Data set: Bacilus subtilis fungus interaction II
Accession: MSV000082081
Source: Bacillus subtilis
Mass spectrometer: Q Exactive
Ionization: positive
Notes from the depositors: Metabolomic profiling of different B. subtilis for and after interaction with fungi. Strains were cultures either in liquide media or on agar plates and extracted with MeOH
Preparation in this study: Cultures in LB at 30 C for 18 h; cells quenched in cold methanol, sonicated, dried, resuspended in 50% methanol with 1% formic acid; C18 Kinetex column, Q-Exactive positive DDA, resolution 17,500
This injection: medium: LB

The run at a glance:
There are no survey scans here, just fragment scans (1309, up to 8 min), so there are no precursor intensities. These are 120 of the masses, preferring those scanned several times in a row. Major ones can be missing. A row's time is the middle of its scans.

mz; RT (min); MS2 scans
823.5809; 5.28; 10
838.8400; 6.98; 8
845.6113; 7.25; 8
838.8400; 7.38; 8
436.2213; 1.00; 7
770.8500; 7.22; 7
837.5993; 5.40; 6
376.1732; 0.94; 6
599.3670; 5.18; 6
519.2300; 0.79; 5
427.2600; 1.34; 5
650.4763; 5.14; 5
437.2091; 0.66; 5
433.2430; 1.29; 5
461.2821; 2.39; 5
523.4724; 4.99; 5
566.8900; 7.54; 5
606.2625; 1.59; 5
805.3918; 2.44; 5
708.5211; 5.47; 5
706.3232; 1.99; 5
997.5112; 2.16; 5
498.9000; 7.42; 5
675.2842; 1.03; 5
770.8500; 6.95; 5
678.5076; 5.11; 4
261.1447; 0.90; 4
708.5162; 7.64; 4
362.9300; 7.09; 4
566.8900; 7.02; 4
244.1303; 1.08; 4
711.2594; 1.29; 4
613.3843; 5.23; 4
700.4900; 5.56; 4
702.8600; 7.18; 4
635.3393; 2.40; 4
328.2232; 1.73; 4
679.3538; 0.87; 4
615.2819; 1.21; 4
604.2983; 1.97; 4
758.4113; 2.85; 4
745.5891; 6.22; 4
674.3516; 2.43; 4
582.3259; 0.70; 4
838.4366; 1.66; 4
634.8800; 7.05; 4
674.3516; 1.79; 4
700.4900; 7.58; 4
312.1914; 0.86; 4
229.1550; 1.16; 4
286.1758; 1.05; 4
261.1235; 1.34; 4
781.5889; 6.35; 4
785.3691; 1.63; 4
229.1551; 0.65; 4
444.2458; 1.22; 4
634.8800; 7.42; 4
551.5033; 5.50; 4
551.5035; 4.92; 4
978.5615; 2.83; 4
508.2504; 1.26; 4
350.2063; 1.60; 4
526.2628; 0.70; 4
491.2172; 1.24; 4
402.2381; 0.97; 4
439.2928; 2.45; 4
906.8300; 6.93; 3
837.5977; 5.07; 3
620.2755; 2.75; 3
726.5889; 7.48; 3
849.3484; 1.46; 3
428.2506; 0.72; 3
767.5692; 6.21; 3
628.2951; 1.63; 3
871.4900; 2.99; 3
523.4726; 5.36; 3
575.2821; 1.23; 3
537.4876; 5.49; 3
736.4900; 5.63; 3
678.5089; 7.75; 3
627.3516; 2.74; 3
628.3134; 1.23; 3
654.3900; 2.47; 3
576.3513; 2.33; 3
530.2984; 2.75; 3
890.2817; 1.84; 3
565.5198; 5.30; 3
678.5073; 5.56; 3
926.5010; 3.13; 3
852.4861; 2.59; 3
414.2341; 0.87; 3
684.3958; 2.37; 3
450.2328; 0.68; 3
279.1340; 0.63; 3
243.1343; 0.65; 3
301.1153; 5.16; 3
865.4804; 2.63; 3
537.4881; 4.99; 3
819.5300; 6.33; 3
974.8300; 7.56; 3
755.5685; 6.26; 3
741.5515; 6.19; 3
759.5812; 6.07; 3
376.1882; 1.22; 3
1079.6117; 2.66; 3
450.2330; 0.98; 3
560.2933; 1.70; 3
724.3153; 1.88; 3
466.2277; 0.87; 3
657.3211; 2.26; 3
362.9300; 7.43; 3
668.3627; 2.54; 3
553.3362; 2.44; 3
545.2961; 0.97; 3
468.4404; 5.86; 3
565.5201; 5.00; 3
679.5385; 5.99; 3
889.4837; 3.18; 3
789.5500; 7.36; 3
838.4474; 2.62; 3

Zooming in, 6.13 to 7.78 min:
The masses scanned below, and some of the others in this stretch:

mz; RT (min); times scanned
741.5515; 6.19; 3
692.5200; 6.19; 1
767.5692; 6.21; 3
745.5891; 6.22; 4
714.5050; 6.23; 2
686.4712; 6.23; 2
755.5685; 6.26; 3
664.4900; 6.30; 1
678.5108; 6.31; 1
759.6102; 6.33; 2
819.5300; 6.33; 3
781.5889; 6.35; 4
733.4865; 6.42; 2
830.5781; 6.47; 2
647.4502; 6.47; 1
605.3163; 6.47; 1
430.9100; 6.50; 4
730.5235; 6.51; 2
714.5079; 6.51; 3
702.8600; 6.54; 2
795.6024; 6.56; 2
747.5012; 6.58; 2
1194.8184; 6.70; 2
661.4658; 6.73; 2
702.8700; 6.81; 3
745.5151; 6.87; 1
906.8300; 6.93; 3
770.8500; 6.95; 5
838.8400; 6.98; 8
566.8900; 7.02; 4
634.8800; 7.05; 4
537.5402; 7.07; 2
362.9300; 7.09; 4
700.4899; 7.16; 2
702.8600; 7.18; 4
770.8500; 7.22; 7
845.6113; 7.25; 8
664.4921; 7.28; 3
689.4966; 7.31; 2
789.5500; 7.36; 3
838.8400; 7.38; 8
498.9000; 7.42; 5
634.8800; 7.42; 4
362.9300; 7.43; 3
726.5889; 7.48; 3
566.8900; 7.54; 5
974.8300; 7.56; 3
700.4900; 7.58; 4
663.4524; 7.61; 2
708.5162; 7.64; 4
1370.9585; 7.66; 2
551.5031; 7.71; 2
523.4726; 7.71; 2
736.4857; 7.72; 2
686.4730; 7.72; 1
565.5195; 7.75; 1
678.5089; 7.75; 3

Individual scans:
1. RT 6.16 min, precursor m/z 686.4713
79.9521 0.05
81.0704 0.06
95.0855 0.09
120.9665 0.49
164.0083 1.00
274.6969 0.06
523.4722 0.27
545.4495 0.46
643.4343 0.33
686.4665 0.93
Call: Low-mass fragments fit 95.0855 C7H11+, 81.0704 C6H9+.

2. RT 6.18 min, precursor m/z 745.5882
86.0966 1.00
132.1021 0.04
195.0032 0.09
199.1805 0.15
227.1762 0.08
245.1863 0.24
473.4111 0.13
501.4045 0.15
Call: Formula candidates: C41H82N2O7P+ 0.29. Low-mass fragments fit 86.0966 C5H12N+. Possible markers: 86.0966 (leucine or isoleucine immonium).

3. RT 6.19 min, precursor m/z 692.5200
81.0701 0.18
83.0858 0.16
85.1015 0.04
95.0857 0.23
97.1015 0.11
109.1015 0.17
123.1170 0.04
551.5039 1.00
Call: phosphatidylethanolamine; PE 32:0; C37H74NO8P; [M+H]+.
Peak assignments:
- 81.0701: C6H9+
- 83.0858: C6H11+
- 85.1015: C6H13+
- 95.0857: C7H11+
- 97.1015: C7H13+
- 109.1015: C8H13+
- 123.1170: C9H15+
- 551.5039: C35H67O4+

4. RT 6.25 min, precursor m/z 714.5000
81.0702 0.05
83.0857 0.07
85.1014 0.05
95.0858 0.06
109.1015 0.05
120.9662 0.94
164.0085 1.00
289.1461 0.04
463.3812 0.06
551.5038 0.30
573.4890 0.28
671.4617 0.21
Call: Low-mass fragments fit 109.1015 C8H13+, 95.0858 C7H11+, 83.0857 C6H11+.

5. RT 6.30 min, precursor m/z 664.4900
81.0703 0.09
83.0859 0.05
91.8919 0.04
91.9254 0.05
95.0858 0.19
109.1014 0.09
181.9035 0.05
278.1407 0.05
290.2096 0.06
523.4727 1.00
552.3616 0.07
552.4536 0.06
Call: phosphatidylethanolamine; PE 30:0; C35H70NO8P; [M+H]+. Sum composition; the individual chains are not resolved.
Peak assignments:
- 81.0703: C6H9+
- 83.0859: C6H11+
- 95.0858: C7H11+
- 109.1014: C8H13+
- 523.4727: C33H63O4+
- 552.4536: C33H63NO3P+

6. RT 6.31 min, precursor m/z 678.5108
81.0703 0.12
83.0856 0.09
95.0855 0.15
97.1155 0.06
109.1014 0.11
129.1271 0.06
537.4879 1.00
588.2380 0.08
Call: phosphatidylethanolamine; PE 31:0; C36H72NO8P; [M+H]+.
Peak assignments:
- 81.0703: C6H9+
- 83.0856: C6H11+
- 95.0855: C7H11+
- 109.1014: C8H13+
- 129.1271: C8H17O+
- 537.4879: C34H65O4+

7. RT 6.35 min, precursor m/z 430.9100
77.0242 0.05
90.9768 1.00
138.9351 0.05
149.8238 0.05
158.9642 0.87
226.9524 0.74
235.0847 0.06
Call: Reads as salt cluster ion. Confidence 0.80.

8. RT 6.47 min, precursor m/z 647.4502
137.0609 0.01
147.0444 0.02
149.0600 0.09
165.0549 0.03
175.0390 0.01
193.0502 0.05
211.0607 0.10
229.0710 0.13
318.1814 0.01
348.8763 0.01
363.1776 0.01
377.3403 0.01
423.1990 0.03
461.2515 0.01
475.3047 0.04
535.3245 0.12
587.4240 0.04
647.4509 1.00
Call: C36H64NaO8+; most likely C36H64O8 as [M+Na]+. No structure assigned. Confidence 0.73.
Peak assignments:
- 137.0609: C8H9O2+
- 147.0444: C9H7O2+
- 149.0600: C9H9O2+
- 165.0549: C9H9O3+
- 175.0390: C10H7O3+
- 193.0502: C10H9O4+
- 211.0607: C10H11O5+
- 229.0710: C10H13O6+
- 363.1776: C18H28NaO6+
- 377.3403: C23H46NaO2+
- 423.1990: C20H32NaO8+
- 461.2515: C24H38NaO7+
- 475.3047: C26H44NaO6+
- 535.3245: C28H48NaO8+
- 647.4509: C36H64NaO8+ precursor

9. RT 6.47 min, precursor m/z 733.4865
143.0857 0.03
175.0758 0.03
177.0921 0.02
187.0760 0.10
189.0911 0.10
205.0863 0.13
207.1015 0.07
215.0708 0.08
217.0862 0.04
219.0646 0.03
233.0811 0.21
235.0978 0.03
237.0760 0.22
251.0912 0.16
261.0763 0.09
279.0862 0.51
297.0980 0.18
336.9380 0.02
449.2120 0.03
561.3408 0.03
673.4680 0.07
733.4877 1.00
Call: Formula candidates: C40H70NaO10+ 0.17; C42H69O10+ 0.12; C35H74O13P+ 0.11. Mass differences fit C2H4O2 to 673.4680.

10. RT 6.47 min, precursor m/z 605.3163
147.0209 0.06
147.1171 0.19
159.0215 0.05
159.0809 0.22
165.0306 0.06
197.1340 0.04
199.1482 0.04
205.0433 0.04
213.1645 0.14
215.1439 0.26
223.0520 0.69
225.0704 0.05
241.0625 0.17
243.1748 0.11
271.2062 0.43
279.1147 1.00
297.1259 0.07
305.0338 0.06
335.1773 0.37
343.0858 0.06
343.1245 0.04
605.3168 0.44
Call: Putatively Bis (2,4-di-tert-butylphenyl) pentaerythritol diphosphite (C33H50O6P2, [M+H]+): CC(C)(C)c1ccc(OP2OCC3(CO2)COP(Oc2ccc(C(C)(C)C)cc2C(C)(C)C)OC3)c(C(C)(C)C)c1.
Peak assignments:
- 159.0809: C11H11O+
- 213.1645: C16H21+
- 215.1439: C15H19O+
- 223.0520: C11H12O3P+
- 243.1748: C17H23O+
- 271.2062: C19H27O+
- 279.1147: C15H20O3P+
- 335.1773: C19H28O3P+
- 605.3168: C33H51O6P2+ precursor

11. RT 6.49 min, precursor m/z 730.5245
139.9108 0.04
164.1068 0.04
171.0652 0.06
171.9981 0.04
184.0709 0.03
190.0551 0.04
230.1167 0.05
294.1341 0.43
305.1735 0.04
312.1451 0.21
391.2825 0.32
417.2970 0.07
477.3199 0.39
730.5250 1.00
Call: Formula candidates: C41H73NNaO8+ 0.27.

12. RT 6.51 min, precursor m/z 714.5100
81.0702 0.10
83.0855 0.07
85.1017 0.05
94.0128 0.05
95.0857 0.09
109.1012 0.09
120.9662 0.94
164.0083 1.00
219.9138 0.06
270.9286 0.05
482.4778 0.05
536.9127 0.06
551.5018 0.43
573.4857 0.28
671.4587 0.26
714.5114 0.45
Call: C37H74NNaO8P+; most likely C37H74NO8P as [M+Na]+. No structure assigned. Confidence 0.97. Class: Glycerophospholipids.
Peak assignments:
- 81.0702: C6H9+
- 83.0855: C6H11+
- 85.1017: C6H13+
- 94.0128: CH4NO4+
- 95.0857: C7H11+
- 109.1012: C8H13+
- 164.0083: C2H8NNaO4P+
- 551.5018: C33H68NaO4+
- 573.4857: C35H66NaO4+
- 714.5114: C37H74NNaO8P+ precursor

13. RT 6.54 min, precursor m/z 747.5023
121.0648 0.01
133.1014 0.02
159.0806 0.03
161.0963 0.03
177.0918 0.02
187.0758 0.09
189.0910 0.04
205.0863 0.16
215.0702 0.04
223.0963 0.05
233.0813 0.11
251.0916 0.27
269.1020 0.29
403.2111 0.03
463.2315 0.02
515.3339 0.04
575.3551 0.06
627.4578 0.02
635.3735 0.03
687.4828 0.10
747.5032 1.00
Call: Formula candidates: C36H76O13P+ 0.11; C41H72NaO10+ 0.10. Mass differences fit C2H4O2 to 687.4828. Low-mass fragments fit 133.1014 C10H13+.

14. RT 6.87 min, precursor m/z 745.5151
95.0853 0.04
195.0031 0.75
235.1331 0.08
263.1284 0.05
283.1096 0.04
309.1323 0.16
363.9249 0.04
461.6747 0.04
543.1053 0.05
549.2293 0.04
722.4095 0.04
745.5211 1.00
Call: Formula candidates: C42H75NaO7P+ 0.10. Low-mass fragments fit 95.0853 C7H11+.

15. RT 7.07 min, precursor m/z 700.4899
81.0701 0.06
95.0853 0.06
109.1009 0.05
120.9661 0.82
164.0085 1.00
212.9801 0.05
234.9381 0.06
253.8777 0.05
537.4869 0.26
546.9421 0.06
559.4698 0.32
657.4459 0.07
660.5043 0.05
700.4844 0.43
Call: C36H72NNaO8P+; most likely C36H72NO8P as [M+Na]+. No structure assigned. Confidence 0.98. Class: Glycerophospholipids.
Peak assignments:
- 81.0701: C6H9+
- 95.0853: C7H11+
- 109.1009: C8H13+
- 164.0085: C2H8NNaO4P+
- 559.4698: C34H64NaO4+
- 657.4459: C34H67NaO8P+ loss of C2H5N
- 700.4844: C36H72NNaO8P+ precursor

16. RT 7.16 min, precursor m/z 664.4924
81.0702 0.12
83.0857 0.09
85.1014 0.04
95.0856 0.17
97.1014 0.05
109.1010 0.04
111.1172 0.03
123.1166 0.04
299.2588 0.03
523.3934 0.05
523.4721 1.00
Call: [M+H]+ of PE 30:0, C35H70NO8P (rule-based lipid annotation). Sum composition; the individual chains are not resolved.
Peak assignments:
- 81.0702: C6H9+
- 83.0857: C6H11+
- 85.1014: C6H13+
- 95.0856: C7H11+
- 97.1014: C7H13+
- 123.1166: C9H15+
- 523.4721: C33H63O4+

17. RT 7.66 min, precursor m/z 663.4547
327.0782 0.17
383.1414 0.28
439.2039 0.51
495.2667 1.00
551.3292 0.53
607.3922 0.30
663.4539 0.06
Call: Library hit: Tris(2,4-di-tert-butylphenyl)phosphate; C42H63O4P; [M+H]+; CC(C)(C)c1ccc(OP(=O)(Oc2ccc(C(C)(C)C)cc2C(C)(C)C)Oc2ccc(C(C)(C)C)cc2C(C)(C)C)c(C(C)(C)C)c1. A positional isomer or stereoisomer could give the same spectrum. Compound class: Organic acids and derivatives / Organic phosphoric acids and derivatives.
Peak assignments:
- 383.1414: C22H24O4P+
- 439.2039: C26H32O4P+
- 495.2667: C30H40O4P+
- 551.3292: C34H48O4P+
- 607.3922: C38H56O4P+ loss of C4H8
- 663.4539: C42H64O4P+ precursor

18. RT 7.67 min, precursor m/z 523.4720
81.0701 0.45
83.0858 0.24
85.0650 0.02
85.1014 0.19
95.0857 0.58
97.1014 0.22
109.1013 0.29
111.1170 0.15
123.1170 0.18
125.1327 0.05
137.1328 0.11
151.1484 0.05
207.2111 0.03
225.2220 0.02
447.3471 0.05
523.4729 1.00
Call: Best ion formula, uncertain: C33H63O4+. Confidence 0.66.
Peak assignments:
- 81.0701: C6H9+
- 83.0858: C6H11+
- 85.1014: C6H13+
- 95.0857: C7H11+
- 97.1014: C7H13+
- 109.1013: C8H13+
- 111.1170: C8H15+
- 123.1170: C9H15+
- 125.1327: C9H17+
- 137.1328: C10H17+
- 151.1484: C11H19+
- 207.2111: C15H27+
- 523.4729: C33H63O4+ precursor

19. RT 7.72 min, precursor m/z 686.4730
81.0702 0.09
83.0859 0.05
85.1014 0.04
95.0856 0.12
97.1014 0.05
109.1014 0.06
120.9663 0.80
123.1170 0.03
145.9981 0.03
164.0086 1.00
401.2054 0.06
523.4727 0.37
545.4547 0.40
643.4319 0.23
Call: C35H70NNaO8P+; most likely C35H70NO8P as [M+Na]+. No structure assigned. Confidence 0.96. Class: Glycerophospholipids.
Peak assignments:
- 81.0702: C6H9+
- 83.0859: C6H11+
- 95.0856: C7H11+
- 97.1014: C7H13+
- 109.1014: C8H13+
- 164.0086: C2H8NNaO4P+
- 401.2054: C18H35NaO6P+
- 545.4547: C33H62NaO4+
- 643.4319: C33H65NaO8P+ loss of C2H5N

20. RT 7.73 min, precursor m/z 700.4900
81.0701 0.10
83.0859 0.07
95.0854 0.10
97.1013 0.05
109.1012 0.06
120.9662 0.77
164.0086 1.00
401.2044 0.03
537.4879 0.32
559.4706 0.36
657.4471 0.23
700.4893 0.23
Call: C36H72NNaO8P+; most likely C36H72NO8P as [M+Na]+. No structure assigned. Confidence 0.99. Class: Glycerophospholipids.
Peak assignments:
- 81.0701: C6H9+
- 83.0859: C6H11+
- 95.0854: C7H11+
- 97.1013: C7H13+
- 109.1012: C8H13+
- 164.0086: C2H8NNaO4P+
- 559.4706: C34H64NaO4+
- 657.4471: C34H67NaO8P+ loss of C2H5N
- 700.4893: C36H72NNaO8P+ precursor

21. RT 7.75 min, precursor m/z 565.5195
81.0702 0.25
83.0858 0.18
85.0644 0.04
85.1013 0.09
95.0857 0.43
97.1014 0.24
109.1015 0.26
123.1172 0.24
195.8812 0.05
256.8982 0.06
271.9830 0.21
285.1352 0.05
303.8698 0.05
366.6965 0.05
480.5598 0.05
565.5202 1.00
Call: Best ion formula, uncertain: C36H69O4+.
Peak assignments:
- 81.0702: C6H9+
- 83.0858: C6H11+
- 85.0644: C5H9O+
- 85.1013: C6H13+
- 95.0857: C7H11+
- 97.1014: C7H13+
- 109.1015: C8H13+
- 123.1172: C9H15+
- 565.5202: C36H69O4+ precursor

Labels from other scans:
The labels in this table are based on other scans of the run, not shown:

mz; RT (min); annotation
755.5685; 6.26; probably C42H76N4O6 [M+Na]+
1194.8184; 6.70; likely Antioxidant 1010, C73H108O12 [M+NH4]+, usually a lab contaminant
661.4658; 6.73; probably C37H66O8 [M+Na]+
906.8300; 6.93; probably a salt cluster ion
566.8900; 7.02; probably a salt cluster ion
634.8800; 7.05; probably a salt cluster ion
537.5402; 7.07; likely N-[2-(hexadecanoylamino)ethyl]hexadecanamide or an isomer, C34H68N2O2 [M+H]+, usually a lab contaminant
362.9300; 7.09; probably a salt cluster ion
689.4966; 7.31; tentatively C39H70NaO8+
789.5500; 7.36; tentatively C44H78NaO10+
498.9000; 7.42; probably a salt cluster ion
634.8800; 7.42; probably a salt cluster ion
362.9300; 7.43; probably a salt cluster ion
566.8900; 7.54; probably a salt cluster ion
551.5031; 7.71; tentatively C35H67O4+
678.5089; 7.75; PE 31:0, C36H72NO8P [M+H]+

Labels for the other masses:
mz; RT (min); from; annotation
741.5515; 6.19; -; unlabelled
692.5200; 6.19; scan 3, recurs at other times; PE 32:0, C37H74NO8P [M+H]+ (perhaps background, or a peak's tail)
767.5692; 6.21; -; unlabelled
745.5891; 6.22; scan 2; unlabelled
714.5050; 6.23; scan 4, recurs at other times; unlabelled (perhaps background, or a peak's tail)
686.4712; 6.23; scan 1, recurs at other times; unlabelled (perhaps background, or a peak's tail)
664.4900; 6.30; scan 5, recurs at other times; PE 30:0, C35H70NO8P [M+H]+ (perhaps background, or a peak's tail)
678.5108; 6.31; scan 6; PE 31:0, C36H72NO8P [M+H]+
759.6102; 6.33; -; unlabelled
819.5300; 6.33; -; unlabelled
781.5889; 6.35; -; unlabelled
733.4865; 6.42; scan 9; unlabelled
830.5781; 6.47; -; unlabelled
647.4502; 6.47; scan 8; probably C36H64O8 [M+Na]+
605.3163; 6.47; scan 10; putatively Bis (2,4-di-tert-butylphenyl) pentaerythritol diphosphite, C33H50O6P2 [M+H]+, usually a lab contaminant
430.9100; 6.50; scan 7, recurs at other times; probably a salt cluster ion (perhaps background, or a peak's tail)
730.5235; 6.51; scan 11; unlabelled
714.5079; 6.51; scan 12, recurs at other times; probably C37H74NO8P [M+Na]+ (perhaps background, or a peak's tail)
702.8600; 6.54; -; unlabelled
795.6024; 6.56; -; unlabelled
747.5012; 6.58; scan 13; unlabelled
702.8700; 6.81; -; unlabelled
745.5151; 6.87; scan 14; unlabelled
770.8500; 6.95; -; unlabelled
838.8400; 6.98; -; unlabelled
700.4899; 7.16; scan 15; probably C36H72NO8P [M+Na]+
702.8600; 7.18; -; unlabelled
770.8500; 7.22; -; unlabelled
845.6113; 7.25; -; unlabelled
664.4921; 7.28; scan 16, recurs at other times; PE 30:0, C35H70NO8P [M+H]+ (perhaps background, or a peak's tail)
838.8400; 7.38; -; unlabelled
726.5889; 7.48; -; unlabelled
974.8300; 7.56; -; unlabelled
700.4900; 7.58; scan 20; probably C36H72NO8P [M+Na]+
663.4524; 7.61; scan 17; putatively Tris(2,4-di-tert-butylphenyl)phosphate, C42H63O4P [M+H]+, usually a lab contaminant
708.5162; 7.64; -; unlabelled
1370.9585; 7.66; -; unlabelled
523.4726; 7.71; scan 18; tentatively C33H63O4+
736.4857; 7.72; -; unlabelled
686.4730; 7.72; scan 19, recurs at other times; probably C35H70NO8P [M+Na]+ (perhaps background, or a peak's tail)
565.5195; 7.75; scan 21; tentatively C36H69O4+